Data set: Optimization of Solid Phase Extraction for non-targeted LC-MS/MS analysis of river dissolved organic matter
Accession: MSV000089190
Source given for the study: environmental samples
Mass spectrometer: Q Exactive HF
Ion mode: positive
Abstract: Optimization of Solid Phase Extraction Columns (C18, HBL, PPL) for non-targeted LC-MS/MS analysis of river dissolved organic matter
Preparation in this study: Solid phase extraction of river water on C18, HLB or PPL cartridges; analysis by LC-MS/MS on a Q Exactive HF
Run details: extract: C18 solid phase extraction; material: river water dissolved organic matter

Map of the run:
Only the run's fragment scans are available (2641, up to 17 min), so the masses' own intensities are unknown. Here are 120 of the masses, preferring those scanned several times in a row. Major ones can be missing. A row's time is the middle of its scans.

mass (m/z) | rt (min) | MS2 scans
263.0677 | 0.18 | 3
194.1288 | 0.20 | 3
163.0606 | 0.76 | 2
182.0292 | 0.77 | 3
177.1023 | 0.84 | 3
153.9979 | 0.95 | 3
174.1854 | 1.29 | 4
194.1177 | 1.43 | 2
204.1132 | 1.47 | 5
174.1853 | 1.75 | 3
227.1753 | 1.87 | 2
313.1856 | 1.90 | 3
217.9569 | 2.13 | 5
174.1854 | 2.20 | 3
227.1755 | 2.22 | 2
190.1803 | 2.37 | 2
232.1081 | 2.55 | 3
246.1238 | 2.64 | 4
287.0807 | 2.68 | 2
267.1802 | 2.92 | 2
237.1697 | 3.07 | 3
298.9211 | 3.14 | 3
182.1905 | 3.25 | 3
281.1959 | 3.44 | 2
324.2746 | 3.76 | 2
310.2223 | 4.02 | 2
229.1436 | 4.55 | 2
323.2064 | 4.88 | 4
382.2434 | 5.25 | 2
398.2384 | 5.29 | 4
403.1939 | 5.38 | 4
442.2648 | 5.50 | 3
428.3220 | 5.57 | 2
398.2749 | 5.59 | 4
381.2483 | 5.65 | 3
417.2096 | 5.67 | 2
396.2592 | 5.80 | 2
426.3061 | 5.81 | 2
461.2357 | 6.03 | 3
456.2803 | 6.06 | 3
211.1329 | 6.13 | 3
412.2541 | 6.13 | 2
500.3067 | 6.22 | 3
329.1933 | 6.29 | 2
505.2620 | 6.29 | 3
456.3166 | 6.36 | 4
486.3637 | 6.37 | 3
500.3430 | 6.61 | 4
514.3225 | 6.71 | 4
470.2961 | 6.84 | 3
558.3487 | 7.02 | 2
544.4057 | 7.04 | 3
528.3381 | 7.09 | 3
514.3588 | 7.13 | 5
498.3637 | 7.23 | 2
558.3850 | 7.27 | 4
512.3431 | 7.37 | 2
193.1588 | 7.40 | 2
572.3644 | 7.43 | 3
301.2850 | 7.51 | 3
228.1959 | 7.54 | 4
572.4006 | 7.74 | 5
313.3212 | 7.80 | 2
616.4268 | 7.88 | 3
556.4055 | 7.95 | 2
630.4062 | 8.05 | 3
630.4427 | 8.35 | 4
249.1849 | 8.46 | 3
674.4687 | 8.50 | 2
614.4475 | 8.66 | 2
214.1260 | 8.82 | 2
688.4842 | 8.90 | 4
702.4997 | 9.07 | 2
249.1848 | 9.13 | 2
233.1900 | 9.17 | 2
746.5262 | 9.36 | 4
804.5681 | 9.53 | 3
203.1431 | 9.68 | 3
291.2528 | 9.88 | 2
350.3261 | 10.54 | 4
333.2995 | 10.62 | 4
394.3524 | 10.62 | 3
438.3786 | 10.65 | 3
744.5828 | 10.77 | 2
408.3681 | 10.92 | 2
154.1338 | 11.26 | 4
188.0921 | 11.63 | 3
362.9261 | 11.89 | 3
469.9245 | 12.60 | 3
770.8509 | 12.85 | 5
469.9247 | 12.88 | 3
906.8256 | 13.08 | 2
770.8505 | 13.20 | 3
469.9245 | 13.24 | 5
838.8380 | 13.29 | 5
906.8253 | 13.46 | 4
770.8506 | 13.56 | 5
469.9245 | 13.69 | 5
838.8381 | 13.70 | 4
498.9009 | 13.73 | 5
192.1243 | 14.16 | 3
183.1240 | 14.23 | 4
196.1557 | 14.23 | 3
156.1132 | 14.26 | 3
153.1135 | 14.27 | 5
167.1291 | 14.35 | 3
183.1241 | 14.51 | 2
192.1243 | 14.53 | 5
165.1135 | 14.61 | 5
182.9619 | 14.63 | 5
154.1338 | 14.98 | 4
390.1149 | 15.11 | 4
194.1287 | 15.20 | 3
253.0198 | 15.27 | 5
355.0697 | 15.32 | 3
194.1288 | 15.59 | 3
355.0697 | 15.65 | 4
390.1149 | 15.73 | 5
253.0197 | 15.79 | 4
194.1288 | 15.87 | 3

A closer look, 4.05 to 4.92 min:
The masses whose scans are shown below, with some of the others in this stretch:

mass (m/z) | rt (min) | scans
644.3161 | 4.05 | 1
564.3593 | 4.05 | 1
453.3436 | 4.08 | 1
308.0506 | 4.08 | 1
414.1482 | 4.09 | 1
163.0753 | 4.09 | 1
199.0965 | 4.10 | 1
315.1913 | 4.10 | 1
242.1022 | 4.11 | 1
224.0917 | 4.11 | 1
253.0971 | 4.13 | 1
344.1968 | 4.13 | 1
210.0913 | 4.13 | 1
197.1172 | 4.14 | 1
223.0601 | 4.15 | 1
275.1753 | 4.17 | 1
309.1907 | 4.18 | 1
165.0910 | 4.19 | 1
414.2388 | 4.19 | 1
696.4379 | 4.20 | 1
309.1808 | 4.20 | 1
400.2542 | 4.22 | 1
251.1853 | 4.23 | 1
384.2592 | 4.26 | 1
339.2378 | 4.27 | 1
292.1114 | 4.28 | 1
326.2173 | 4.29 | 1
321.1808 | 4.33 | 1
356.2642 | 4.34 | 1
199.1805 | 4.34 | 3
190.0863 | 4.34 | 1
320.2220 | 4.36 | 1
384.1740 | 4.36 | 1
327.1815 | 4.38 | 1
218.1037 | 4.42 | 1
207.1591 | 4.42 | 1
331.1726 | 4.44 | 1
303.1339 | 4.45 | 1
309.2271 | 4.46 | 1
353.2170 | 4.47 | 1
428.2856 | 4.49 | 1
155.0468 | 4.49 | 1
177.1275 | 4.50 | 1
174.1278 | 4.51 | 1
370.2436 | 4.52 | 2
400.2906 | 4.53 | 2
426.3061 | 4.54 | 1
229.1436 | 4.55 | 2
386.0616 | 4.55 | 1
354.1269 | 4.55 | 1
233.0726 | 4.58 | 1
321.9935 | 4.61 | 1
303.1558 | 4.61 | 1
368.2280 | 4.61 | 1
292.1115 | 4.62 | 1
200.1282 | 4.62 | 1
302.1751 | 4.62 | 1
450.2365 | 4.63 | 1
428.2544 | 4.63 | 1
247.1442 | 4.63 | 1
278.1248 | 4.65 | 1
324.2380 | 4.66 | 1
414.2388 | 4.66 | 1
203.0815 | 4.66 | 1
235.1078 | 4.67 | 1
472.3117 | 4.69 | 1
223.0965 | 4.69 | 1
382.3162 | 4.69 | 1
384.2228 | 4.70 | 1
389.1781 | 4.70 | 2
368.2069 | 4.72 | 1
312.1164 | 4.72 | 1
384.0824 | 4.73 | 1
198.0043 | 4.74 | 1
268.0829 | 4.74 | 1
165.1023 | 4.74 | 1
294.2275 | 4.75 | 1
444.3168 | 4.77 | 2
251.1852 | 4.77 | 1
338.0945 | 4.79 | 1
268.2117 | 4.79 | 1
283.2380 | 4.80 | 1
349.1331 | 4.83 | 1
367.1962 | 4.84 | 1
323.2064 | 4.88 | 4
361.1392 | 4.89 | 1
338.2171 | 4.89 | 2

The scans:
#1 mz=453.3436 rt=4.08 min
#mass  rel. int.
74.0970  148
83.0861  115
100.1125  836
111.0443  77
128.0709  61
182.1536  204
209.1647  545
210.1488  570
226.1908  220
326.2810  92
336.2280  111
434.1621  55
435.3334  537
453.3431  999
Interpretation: Composition C24H45N4O4+; not identified further. (p = 1.00). Class: Lactams.
Peak assignments:
  74.0970: C4H12N+
  83.0861: C6H11+
  100.1125: C6H14N+
  111.0443: C6H7O2+
  128.0709: C6H10NO2+
  182.1536: C11H20NO+
  209.1647: C12H21N2O+
  210.1488: C12H20NO2+
  226.1908: C12H24N3O+
  326.2810: C18H36N3O2+
  336.2280: C18H30N3O3+
  435.3334: C24H43N4O3+
  453.3431: C24H45N4O4+ precursor

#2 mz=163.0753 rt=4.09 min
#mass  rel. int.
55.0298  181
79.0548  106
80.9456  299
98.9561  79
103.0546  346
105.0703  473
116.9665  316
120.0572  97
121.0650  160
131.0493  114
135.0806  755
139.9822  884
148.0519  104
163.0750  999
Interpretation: Composition C10H11O2+; not identified further. (p = 1.00).
Peak assignments:
  79.0548: C6H7+
  103.0546: C8H7+
  105.0703: C8H9+
  120.0572: C8H8O+•
  121.0650: C8H9O+
  131.0493: C9H7O+
  135.0806: C9H11O+
  148.0519: C9H8O2+•
  163.0750: C10H11O2+ precursor

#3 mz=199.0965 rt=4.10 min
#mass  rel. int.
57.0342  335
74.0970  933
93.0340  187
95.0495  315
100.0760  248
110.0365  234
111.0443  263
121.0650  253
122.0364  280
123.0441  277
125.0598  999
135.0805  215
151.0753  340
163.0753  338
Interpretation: Likely Guaifenesin, COc1ccccc1OCC(O)CO or a close isomer (C10H14O4, [M+H]+). (p = 0.77). Class: Phenol ethers.
Peak assignments:
  57.0342: C3H5O+
  93.0340: C6H5O+
  95.0495: C6H7O+
  110.0365: C6H6O2+•
  111.0443: C6H7O2+
  121.0650: C8H9O+
  122.0364: C7H6O2+•
  123.0441: C7H7O2+
  125.0598: C7H9O2+
  135.0805: C9H11O+
  151.0753: C9H11O2+
  163.0753: C10H11O2+
Ranked candidates for C10H14O4 [M+H]+:
  Guaifenesin, COc1ccccc1OCC(O)CO, p=49%
  1-(2-methoxyphenoxy)propane-1,1-diol, CCC(O)(O)Oc1ccccc1OC, p=3%
  not listed, p=48%

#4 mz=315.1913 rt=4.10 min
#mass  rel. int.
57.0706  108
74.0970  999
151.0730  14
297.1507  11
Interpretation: Best ion formula, uncertain: C15H27N2O5+. (p = 0.54).
Peak assignments:
  57.0706: C4H9+
  74.0970: C4H12N+

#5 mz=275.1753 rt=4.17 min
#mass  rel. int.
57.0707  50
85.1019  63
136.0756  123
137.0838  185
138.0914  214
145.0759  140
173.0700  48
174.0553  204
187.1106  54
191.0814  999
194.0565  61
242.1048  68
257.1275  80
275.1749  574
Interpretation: Best ion formula, uncertain: C16H23N2O2+. (p = 0.59).
Peak assignments:
  57.0707: C4H9+
  85.1019: C6H13+
  136.0756: C8H10NO+
  137.0838: C8H11NO+•
  138.0914: C8H12NO+
  145.0759: C9H9N2+
  174.0553: C10H8NO2+
  191.0814: C10H11N2O2+
  275.1749: C16H23N2O2+ precursor
Ranked candidates for C16H22N2O2 [M+H]+:
  CCc1nc2c(C(=O)O)cccc2n1C(C)C(C)CC, p=15%
  CCc1nc2c(C(=O)O)cccc2n1C(C)C(C)(C)C, p=5%
  CCc1nc2cccc(C(=O)O)c2n1C(C)C(C)(C)C, p=3%
  not listed, p=77%

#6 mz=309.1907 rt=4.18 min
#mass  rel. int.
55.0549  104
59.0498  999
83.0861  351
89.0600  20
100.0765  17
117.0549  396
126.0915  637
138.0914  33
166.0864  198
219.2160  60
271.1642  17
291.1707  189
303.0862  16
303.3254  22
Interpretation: Likely formula C14H28O7 ([M+H]+, ion C14H29O7+). A better scan would help confirm this. (p = 0.79).
Peak assignments:
  55.0549: C4H7+
  59.0498: C3H7O+
  83.0861: C6H11+
  117.0549: C5H9O3+

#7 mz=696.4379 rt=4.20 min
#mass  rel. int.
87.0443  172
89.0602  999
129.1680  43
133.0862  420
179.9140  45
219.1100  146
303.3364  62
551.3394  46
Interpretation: Likely HO-PEG15-OH, OCCOCCOCCOCCOCCOCCOCCOCCOCCOCCOCCOCCOCCOCCOCCO (C30H62O16, [M+NH4]+). (p = 0.86). Class: Organooxygen compounds.
Peak assignments:
  87.0443: C4H7O2+
  89.0602: C4H9O2+ from *CCOCCO
  133.0862: C6H13O3+ from *CCOCCOCCO
Ranked candidates for C30H62O16 [M+NH4]+:
  HO-PEG15-OH, OCCOCCOCCOCCOCCOCCOCCOCCOCCOCCOCCOCCOCCOCCOCCO, p=86%
  not listed, p=14%

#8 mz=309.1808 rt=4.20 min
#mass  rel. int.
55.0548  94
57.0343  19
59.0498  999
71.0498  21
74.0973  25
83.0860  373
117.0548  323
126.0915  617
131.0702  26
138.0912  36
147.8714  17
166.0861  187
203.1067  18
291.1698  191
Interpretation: Losses from the precursor: H2O to 291.1698. By mass alone: 126.0915 C7H12NO+, 117.0548 C5H9O3+, 83.0860 C6H11+. No confident formula. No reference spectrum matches.

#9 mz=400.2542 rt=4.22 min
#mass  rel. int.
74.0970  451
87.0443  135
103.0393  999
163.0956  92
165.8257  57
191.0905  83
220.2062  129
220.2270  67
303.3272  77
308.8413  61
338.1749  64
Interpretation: Best ion formula, uncertain: C17H38NO9+. (p = 0.88). Class: Carboxylic acids and derivatives.
Peak assignments:
  87.0443: C4H7O2+
  103.0393: C4H7O3+
  220.2062: C15H26N+

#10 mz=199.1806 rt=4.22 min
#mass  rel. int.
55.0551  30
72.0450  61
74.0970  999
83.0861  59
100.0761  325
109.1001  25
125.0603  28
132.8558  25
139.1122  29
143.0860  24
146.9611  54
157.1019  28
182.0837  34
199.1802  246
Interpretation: Likely formula C11H22N2O ([M+H]+, ion C11H23N2O+). (p = 0.94). Class: Organic carbonic acids and derivatives.
Peak assignments:
  72.0450: C3H6NO+
  74.0970: C4H12N+
  83.0861: C6H11+
  100.0761: C5H10NO+
  199.1802: C11H23N2O+ precursor
Ranked candidates for C11H22N2O [M+H]+:
  3-cyclohexyl-1,1-diethylurea, CCN(CC)C(=O)NC1CCCCC1, p=20%
  not listed, p=80%

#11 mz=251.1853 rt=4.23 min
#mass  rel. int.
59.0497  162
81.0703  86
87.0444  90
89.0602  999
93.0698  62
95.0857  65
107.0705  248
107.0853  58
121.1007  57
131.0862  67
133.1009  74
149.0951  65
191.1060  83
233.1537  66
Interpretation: Likely formula C12H26O5 ([M+H]+, ion C12H27O5+). (p = 0.76).
Peak assignments:
  59.0497: C3H7O+
  81.0703: C6H9+
  87.0444: C4H7O2+
  89.0602: C4H9O2+
  93.0698: C7H9+
  95.0857: C7H11+
  107.0705: C4H11O3+
  107.0853: C8H11+
  121.1007: C9H13+
  131.0862: C10H11+
  133.1009: C10H13+

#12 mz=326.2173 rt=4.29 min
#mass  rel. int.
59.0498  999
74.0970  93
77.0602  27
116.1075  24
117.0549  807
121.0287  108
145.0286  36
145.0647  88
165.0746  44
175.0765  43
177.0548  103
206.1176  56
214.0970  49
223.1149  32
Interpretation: Likely formula C14H28O7 ([M+NH4]+, ion C14H32NO7+). (p = 0.88).
Peak assignments:
  59.0498: C3H7O+
  117.0549: C5H9O3+
  121.0287: C7H5O2+
  145.0647: C10H9O+
  175.0765: C11H11O2+

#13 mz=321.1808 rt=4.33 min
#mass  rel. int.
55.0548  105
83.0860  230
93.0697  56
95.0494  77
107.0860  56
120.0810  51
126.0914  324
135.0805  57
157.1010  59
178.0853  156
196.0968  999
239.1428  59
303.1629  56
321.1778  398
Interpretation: Best ion formula, uncertain: C17H25N2O4+. (p = 0.81).
Peak assignments:
  55.0548: C4H7+
  83.0860: C6H11+
  93.0697: C7H9+
  95.0494: C6H7O+
  107.0860: C8H11+
  120.0810: C8H10N+
  126.0914: C7H12NO+
  135.0805: C9H11O+
  157.1010: C12H13+
  196.0968: C10H14NO3+
  321.1778: C17H25N2O4+ precursor

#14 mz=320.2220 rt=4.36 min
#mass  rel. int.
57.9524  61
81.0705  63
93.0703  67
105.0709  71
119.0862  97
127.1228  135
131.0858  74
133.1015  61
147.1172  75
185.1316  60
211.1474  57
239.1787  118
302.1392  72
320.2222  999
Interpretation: Best ion formula, uncertain: C19H30NO3+. (p = 0.75).
Peak assignments:
  81.0705: C6H9+
  93.0703: C7H9+
  105.0709: C8H9+
  119.0862: C9H11+
  131.0858: C10H11+
  133.1015: C10H13+
  147.1172: C11H15+
  211.1474: C16H19+
  320.2222: C19H30NO3+ precursor

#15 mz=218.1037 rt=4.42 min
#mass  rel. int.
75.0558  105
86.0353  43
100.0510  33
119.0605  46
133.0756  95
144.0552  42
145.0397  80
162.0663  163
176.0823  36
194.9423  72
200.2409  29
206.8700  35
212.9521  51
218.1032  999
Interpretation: Likely formula C10H11N5O ([M+H]+, ion C10H12N5O+). (p = 0.83).
Peak assignments:
  75.0558: C2H7N2O+
  100.0510: C3H6N3O+
  119.0605: C7H7N2+
  133.0756: C8H9N2+
  144.0552: C8H6N3+
  145.0397: C8H5N2O+
  162.0663: C8H8N3O+
  176.0823: C9H10N3O+
  218.1032: C10H12N5O+ precursor

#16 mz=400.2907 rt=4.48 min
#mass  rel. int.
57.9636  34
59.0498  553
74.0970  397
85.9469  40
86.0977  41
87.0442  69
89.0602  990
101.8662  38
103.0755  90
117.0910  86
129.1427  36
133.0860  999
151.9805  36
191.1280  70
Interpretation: Best ion formula, uncertain: C18H42NO8+. (p = 0.73).
Peak assignments:
  59.0498: C3H7O+
  87.0442: C4H7O2+
  89.0602: C4H9O2+
  103.0755: C5H11O2+
  117.0910: C6H13O2+
  133.0860: C6H13O3+
  191.1280: C9H19O4+

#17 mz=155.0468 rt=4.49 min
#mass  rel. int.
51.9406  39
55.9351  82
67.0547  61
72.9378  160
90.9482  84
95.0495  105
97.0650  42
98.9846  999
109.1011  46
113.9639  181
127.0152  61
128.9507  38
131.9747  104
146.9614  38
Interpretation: Likely Diethyl hydrogen phosphate, CCOP(=O)(O)OCC (C4H11O4P, [M+H]+). (p = 0.88). Class: Organic phosphoric acids and derivatives.
Peak assignments:
  98.9846: H4O4P+
  127.0152: C2H8O4P+
Ranked candidates for C4H11O4P [M+H]+:
  Diethyl hydrogen phosphate, CCOP(=O)(O)OCC, p=88%
  not listed, p=12%

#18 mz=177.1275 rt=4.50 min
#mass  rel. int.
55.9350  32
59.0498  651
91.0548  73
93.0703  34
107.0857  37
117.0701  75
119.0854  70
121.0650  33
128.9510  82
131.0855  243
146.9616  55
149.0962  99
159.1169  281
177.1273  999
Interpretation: Likely formula C12H16O ([M+H]+, ion C12H17O+). (p = 0.82).
Peak assignments:
  59.0498: C3H7O+
  91.0548: C7H7+
  93.0703: C7H9+
  107.0857: C8H11+
  117.0701: C9H9+
  119.0854: C9H11+
  121.0650: C8H9O+
  131.0855: C10H11+
  149.0962: C10H13O+
  159.1169: C12H15+
  177.1273: C12H17O+ precursor

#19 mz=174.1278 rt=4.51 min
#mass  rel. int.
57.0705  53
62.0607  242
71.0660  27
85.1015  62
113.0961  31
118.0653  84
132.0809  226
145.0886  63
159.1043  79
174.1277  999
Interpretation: Likely formula C12H15N ([M+H]+, ion C12H16N+). (p = 0.99).
Peak assignments:
  57.0705: C4H9+
  85.1015: C6H13+
  118.0653: C8H8N+
  132.0809: C9H10N+
  145.0886: C10H11N+•
  159.1043: C11H13N+•
  174.1277: C12H16N+ precursor
Ranked candidates for C12H15N [M+H]+:
  2,2,4-Trimethyl-1,2-dihydroquinoline, CC1=CC(C)(C)Nc2ccccc21, p=49%
  CC1Cc2cccc3c2N1C(C)C3, p=4%
  not listed, p=47%

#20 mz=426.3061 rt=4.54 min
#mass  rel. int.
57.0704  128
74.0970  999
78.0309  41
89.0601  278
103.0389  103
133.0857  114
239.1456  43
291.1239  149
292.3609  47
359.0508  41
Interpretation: Best ion formula, uncertain: C20H44NO8+. Another ion of the same compound would help confirm this. (p = 0.57).
Peak assignments:
  57.0704: C4H9+
  74.0970: C4H12N+
  89.0601: C4H9O2+
  103.0389: C4H7O3+
  133.0857: C6H13O3+

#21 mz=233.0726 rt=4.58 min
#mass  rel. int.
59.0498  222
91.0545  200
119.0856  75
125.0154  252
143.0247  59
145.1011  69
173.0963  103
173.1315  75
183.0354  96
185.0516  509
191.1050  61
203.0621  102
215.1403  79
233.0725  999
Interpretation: [M+H]+ of C13H13O2P; best candidate, uncertain: (Diphenylphosphoryl)methanol, O=P(CO)(c1ccccc1)c1ccccc1.

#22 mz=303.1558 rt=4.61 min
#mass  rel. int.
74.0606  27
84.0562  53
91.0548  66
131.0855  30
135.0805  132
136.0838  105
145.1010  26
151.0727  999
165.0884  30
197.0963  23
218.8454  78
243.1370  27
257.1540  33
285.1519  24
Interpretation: By mass alone: 135.0805 C9H11O+, 91.0548 C7H7+, 84.0562 C3H6N3+. Tentative formulas, best first: C14H19N6O2+ 0.11. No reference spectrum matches.

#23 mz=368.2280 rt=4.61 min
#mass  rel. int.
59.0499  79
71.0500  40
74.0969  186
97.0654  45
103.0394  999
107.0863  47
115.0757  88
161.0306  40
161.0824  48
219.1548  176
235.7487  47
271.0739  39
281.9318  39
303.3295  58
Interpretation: Likely formula C16H30O8 ([M+NH4]+, ion C16H34NO8+). (p = 0.72).
Peak assignments:
  59.0499: C3H7O+
  71.0500: C4H7O+
  97.0654: C6H9O+
  103.0394: C4H7O3+
  107.0863: C8H11+
  115.0757: C6H11O2+

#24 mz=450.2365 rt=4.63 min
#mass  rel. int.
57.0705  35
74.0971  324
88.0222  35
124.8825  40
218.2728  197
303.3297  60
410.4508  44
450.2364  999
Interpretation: Composition C24H33N3NaO4+; not identified further. Another ion of the same compound would help confirm this.

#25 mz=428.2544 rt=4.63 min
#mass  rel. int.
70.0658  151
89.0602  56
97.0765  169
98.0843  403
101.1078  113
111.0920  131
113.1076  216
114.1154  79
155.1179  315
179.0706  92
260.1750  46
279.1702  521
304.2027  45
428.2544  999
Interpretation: Putatively Ranolazine (C24H33N3O4, [M+H]+): COc1ccccc1OCC(O)CN1CCN(CC(=O)Nc2c(C)cccc2C)CC1. Compound class: Benzenoids > Phenol ethers.
Peak assignments:
  70.0658: C4H8N+
  97.0765: C5H9N2+
  101.1078: C5H13N2+
  111.0920: C6H11N2+
  113.1076: C6H13N2+
  155.1179: C8H15N2O+
  179.0706: C10H11O3+
  279.1702: C15H23N2O3+ from *CN1CCN(CC(O)COc2ccccc2OC)CC1
  304.2027: C17H26N3O2+ from *CC(O)CN1CCN(CC(=O)Nc2c(C)cccc2C)CC1
  428.2544: C24H34N3O4+ precursor

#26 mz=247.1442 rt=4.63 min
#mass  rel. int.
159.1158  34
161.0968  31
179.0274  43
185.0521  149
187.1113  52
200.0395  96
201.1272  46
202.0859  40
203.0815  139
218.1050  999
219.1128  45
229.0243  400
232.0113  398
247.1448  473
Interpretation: Best ion formula, uncertain: C14H19N2O2+. (p = 0.66).
Peak assignments:
  187.1113: C13H15O+
  203.0815: C11H11N2O2+
  218.1050: C12H14N2O2+•
  219.1128: C12H15N2O2+
  247.1448: C14H19N2O2+ precursor

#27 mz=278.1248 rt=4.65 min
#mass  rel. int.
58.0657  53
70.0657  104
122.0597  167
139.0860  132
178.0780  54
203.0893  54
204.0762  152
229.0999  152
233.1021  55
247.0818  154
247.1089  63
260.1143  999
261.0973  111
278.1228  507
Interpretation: Losses from the precursor: H2O to 260.1143, CH5N to 247.0818. By mass alone: 122.0597 C7H8NO+, 58.0657 C3H8N+. No confident formula. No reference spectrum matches.

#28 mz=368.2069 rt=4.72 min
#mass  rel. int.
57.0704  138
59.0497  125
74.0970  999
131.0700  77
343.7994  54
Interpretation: Best ion formula, uncertain: C19H30NO6+. (p = 0.66).
Peak assignments:
  57.0704: C4H9+
  59.0497: C3H7O+
  74.0970: C4H12N+
  131.0700: C6H11O3+

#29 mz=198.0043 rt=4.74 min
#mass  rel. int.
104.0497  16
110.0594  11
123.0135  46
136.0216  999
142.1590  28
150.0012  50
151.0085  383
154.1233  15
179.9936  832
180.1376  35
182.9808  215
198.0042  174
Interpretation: Likely formula C8H7NOS2 ([M+H]+, ion C8H8NOS2+). (p = 0.89). Class: Benzothiazoles.
Peak assignments:
  136.0216: C7H6NS+
  150.0012: C7H4NOS+
  151.0085: C7H5NOS+•
  179.9936: C8H6NS2+
  182.9808: C7H5NOS2+•
  198.0042: C8H8NOS2+ precursor
Ranked candidates for C8H7NOS2 [M+H]+:
  2-methylsulfinyl-1,3-benzothiazole, CS(=O)c1nc2ccccc2s1 (in silico), p=21%
  not listed, p=79%

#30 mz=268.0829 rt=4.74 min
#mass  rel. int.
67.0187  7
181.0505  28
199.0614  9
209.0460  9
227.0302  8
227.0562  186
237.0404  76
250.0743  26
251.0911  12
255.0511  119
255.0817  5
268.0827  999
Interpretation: Best ion formula, uncertain: C13H10N5O2+. (p = 0.79).
Peak assignments:
  199.0614: C10H7N4O+
  227.0562: C11H7N4O2+
  268.0827: C13H10N5O2+ precursor

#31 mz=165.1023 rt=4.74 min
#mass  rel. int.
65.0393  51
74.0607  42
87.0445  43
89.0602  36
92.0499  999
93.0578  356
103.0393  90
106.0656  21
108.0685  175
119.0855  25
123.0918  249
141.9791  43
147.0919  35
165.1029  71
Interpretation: Likely N-methyl-N'-phenylacetohydrazide, CC(=O)N(C)Nc1ccccc1 or a close isomer (C9H12N2O, [M+H]+). (p = 0.71). Class: Benzene and substituted derivatives.
Peak assignments:
  65.0393: C5H5+
  74.0607: C3H8NO+
  92.0499: C6H6N+
  93.0578: C6H7N+•
  108.0685: C6H8N2+•
  123.0918: C7H11N2+
  165.1029: C9H13N2O+ precursor
Ranked candidates for C9H12N2O [M+H]+:
  N-methyl-N'-phenylacetohydrazide, CC(=O)N(C)Nc1ccccc1, p=42%
  not listed, p=58%

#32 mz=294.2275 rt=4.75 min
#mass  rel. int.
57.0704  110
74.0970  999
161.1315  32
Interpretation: Best ion formula, uncertain: C14H32NO5+. (p = 0.59).
Peak assignments:
  57.0704: C4H9+
  74.0970: C4H12N+

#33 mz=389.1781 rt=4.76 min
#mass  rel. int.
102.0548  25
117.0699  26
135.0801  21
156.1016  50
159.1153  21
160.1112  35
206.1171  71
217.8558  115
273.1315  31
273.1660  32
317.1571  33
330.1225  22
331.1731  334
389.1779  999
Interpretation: Best ion formula, uncertain: C16H30NaO9+. A better scan would help confirm this. (p = 0.81).
Peak assignments:
  117.0699: C9H9+
  135.0801: C9H11O+
  273.1315: C11H22NaO6+
  317.1571: C13H26NaO7+
  331.1731: C14H28NaO7+
  389.1779: C16H30NaO9+ precursor
Ranked candidates for C16H30O9 [M+Na]+:
  COC1C(COCC(C)C)OC(OCC(=O)O)C(OCCO)C1OC, p=19%
  not listed, p=81%

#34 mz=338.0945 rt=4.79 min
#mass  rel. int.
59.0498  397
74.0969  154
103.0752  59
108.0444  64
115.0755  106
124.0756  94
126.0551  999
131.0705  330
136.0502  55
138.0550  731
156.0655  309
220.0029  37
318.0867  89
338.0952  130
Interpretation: By mass alone: 156.0655 C7H10NO3+, 138.0550 C7H8NO2+, 131.0705 C6H11O3+, 126.0551 C6H8NO2+, 124.0756 C7H10NO+, 115.0755 C6H11O2+, 108.0444 C6H6NO+, 103.0752 C5H11O2+, 74.0969 C4H12N+. No confident formula. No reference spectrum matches.

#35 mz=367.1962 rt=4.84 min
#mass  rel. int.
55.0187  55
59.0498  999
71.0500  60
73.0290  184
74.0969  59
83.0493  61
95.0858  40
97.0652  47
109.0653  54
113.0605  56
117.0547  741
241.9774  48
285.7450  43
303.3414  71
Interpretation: Likely formula C16H30O9 ([M+H]+, ion C16H31O9+). (p = 0.76).
Peak assignments:
  55.0187: C3H3O+
  59.0498: C3H7O+
  71.0500: C4H7O+
  73.0290: C3H5O2+
  83.0493: C5H7O+
  95.0858: C7H11+
  97.0652: C6H9O+
  109.0653: C7H9O+
  113.0605: C6H9O2+
  117.0547: C5H9O3+

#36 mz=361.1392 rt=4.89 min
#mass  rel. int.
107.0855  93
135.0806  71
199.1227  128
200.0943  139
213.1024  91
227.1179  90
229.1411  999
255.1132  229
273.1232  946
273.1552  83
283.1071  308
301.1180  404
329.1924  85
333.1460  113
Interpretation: Losses from the precursor: C2H4O2 to 301.1180. By mass alone: 135.0806 C9H11O+, 107.0855 C8H11+. No confident formula. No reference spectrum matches.

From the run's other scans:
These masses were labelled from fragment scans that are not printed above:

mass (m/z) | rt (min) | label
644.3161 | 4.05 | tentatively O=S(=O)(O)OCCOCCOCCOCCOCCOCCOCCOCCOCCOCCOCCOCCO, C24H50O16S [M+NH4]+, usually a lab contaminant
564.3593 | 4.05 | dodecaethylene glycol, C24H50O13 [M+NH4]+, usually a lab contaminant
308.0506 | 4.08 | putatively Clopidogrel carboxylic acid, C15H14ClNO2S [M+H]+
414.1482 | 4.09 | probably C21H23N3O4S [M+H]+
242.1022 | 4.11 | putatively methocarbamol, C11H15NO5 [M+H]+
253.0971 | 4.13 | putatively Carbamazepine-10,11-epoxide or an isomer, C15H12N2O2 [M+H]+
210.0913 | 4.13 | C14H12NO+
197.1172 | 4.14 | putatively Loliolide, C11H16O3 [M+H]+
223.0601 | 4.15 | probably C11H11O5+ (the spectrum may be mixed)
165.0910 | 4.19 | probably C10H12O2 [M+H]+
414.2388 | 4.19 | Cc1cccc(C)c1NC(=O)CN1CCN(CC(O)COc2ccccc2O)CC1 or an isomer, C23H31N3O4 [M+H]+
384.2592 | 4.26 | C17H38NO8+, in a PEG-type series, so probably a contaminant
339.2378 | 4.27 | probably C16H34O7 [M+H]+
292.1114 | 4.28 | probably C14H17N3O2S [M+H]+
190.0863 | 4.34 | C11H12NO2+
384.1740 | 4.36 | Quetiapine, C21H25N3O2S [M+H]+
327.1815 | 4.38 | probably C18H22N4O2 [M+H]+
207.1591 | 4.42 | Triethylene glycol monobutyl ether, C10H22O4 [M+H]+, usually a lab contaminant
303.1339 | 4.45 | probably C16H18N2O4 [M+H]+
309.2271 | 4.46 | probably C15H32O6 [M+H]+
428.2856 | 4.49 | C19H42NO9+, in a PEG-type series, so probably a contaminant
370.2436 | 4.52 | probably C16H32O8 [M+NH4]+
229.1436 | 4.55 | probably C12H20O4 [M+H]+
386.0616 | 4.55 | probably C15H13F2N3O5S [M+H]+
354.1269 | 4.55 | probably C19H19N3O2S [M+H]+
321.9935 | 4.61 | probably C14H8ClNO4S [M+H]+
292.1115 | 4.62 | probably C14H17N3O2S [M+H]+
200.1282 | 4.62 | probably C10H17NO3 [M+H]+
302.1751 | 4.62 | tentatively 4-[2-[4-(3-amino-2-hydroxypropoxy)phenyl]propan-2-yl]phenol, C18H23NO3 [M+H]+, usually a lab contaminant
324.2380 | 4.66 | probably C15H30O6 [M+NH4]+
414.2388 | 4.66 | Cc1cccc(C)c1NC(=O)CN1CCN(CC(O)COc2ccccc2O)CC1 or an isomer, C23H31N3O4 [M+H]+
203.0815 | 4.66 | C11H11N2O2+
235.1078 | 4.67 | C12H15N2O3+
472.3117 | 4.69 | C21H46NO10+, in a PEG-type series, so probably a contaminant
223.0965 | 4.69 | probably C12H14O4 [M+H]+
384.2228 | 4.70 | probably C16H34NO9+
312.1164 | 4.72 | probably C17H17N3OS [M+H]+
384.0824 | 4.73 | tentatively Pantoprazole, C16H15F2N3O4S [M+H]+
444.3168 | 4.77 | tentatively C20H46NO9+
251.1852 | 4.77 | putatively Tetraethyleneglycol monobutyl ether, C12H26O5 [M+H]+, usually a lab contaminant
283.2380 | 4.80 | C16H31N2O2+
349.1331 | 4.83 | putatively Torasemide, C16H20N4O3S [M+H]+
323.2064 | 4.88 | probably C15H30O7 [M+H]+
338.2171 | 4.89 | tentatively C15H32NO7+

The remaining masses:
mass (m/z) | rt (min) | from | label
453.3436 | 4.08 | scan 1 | C24H45N4O4+
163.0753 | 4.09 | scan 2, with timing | probably [M+H-2H2O]+ of the molecule that gives 199.0965 (likely Guaifenesin or an isomer)
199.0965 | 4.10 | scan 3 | likely Guaifenesin or an isomer, C10H14O4 [M+H]+
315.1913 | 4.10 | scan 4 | tentatively C15H27N2O5+
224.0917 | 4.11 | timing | probably [M+H-H2O]+ of the molecule that gives 242.1022 (putatively methocarbamol)
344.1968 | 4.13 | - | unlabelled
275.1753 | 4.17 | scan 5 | tentatively C16H23N2O2+
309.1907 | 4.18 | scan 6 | probably C14H28O7 [M+H]+
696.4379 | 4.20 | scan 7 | likely HO-PEG15-OH, C30H62O16 [M+NH4]+, usually a lab contaminant
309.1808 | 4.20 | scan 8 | unlabelled
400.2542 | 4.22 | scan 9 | tentatively C17H38NO9+
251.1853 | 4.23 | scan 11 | probably C12H26O5 [M+H]+
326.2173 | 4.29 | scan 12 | probably C14H28O7 [M+NH4]+
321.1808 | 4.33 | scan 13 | tentatively C17H25N2O4+
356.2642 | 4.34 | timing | probably [M+NH4]+ of the molecule that gives 339.2378 (C16H34O7)
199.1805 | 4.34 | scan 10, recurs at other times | probably C11H22N2O [M+H]+ (perhaps background, or a peak's tail)
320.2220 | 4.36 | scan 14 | tentatively C19H30NO3+
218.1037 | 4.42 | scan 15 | probably C10H11N5O [M+H]+
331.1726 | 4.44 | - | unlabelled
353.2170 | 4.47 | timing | probably [M+H]+ of the molecule that gives 370.2436 (C16H32O8)
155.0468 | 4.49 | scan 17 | likely Diethyl hydrogen phosphate, C4H11O4P [M+H]+, usually a lab contaminant
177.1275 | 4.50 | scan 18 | probably C12H16O [M+H]+
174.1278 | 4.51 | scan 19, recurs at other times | probably C12H15N [M+H]+ (perhaps background, or a peak's tail)
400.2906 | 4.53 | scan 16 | tentatively C18H42NO8+
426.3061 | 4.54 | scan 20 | tentatively C20H44NO8+
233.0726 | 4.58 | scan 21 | tentatively (Diphenylphosphoryl)methanol, C13H13O2P [M+H]+, usually a lab contaminant
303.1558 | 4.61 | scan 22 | unlabelled
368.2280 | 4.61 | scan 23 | probably C16H30O8 [M+NH4]+
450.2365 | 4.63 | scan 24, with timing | probably [M+Na]+ of the molecule that gives 428.2544 (putatively Ranolazine)
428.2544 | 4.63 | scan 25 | putatively Ranolazine, C24H33N3O4 [M+H]+
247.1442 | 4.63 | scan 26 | tentatively C14H19N2O2+
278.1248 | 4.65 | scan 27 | unlabelled
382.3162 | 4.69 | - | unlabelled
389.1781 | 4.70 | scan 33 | tentatively C16H30NaO9+
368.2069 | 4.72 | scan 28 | tentatively C19H30NO6+
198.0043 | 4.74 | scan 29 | probably C8H7NOS2 [M+H]+
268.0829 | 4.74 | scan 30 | tentatively C13H10N5O2+
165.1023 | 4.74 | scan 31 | likely N-methyl-N'-phenylacetohydrazide or an isomer, C9H12N2O [M+H]+
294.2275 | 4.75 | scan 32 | tentatively C14H32NO5+
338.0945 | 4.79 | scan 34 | unlabelled
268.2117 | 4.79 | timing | probably [M+NH4]+ of the molecule that gives 251.1852 (putatively Tetraethyleneglycol monobutyl ether), usually a lab contaminant
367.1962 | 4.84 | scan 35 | probably C16H30O9 [M+H]+
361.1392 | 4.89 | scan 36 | unlabelled

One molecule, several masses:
- At 4.10 min, 2 masses probably come from one molecule, likely Guaifenesin or an isomer (C10H14O4): 199.0965 [M+H]+ and 163.0753 [M+H-2H2O]+.
- At 4.11 min, 2 masses probably come from one molecule, putatively methocarbamol (C11H15NO5): 242.1022 [M+H]+ and 224.0917 [M+H-H2O]+.
- At 4.27 min, 2 masses probably come from one molecule, C16H34O7: 339.2378 [M+H]+ and 356.2642 [M+NH4]+.
- At 4.52 min, 2 masses probably come from one molecule, C16H32O8: 370.2436 [M+NH4]+ and 353.2170 [M+H]+.
- At 4.63 min, 2 masses probably come from one molecule, putatively Ranolazine (C24H33N3O4): 428.2544 [M+H]+ and 450.2365 [M+Na]+.
- At 4.77 min, 2 masses probably come from one molecule, putatively Tetraethyleneglycol monobutyl ether (C12H26O5), usually a lab contaminant: 251.1852 [M+H]+ and 268.2117 [M+NH4]+.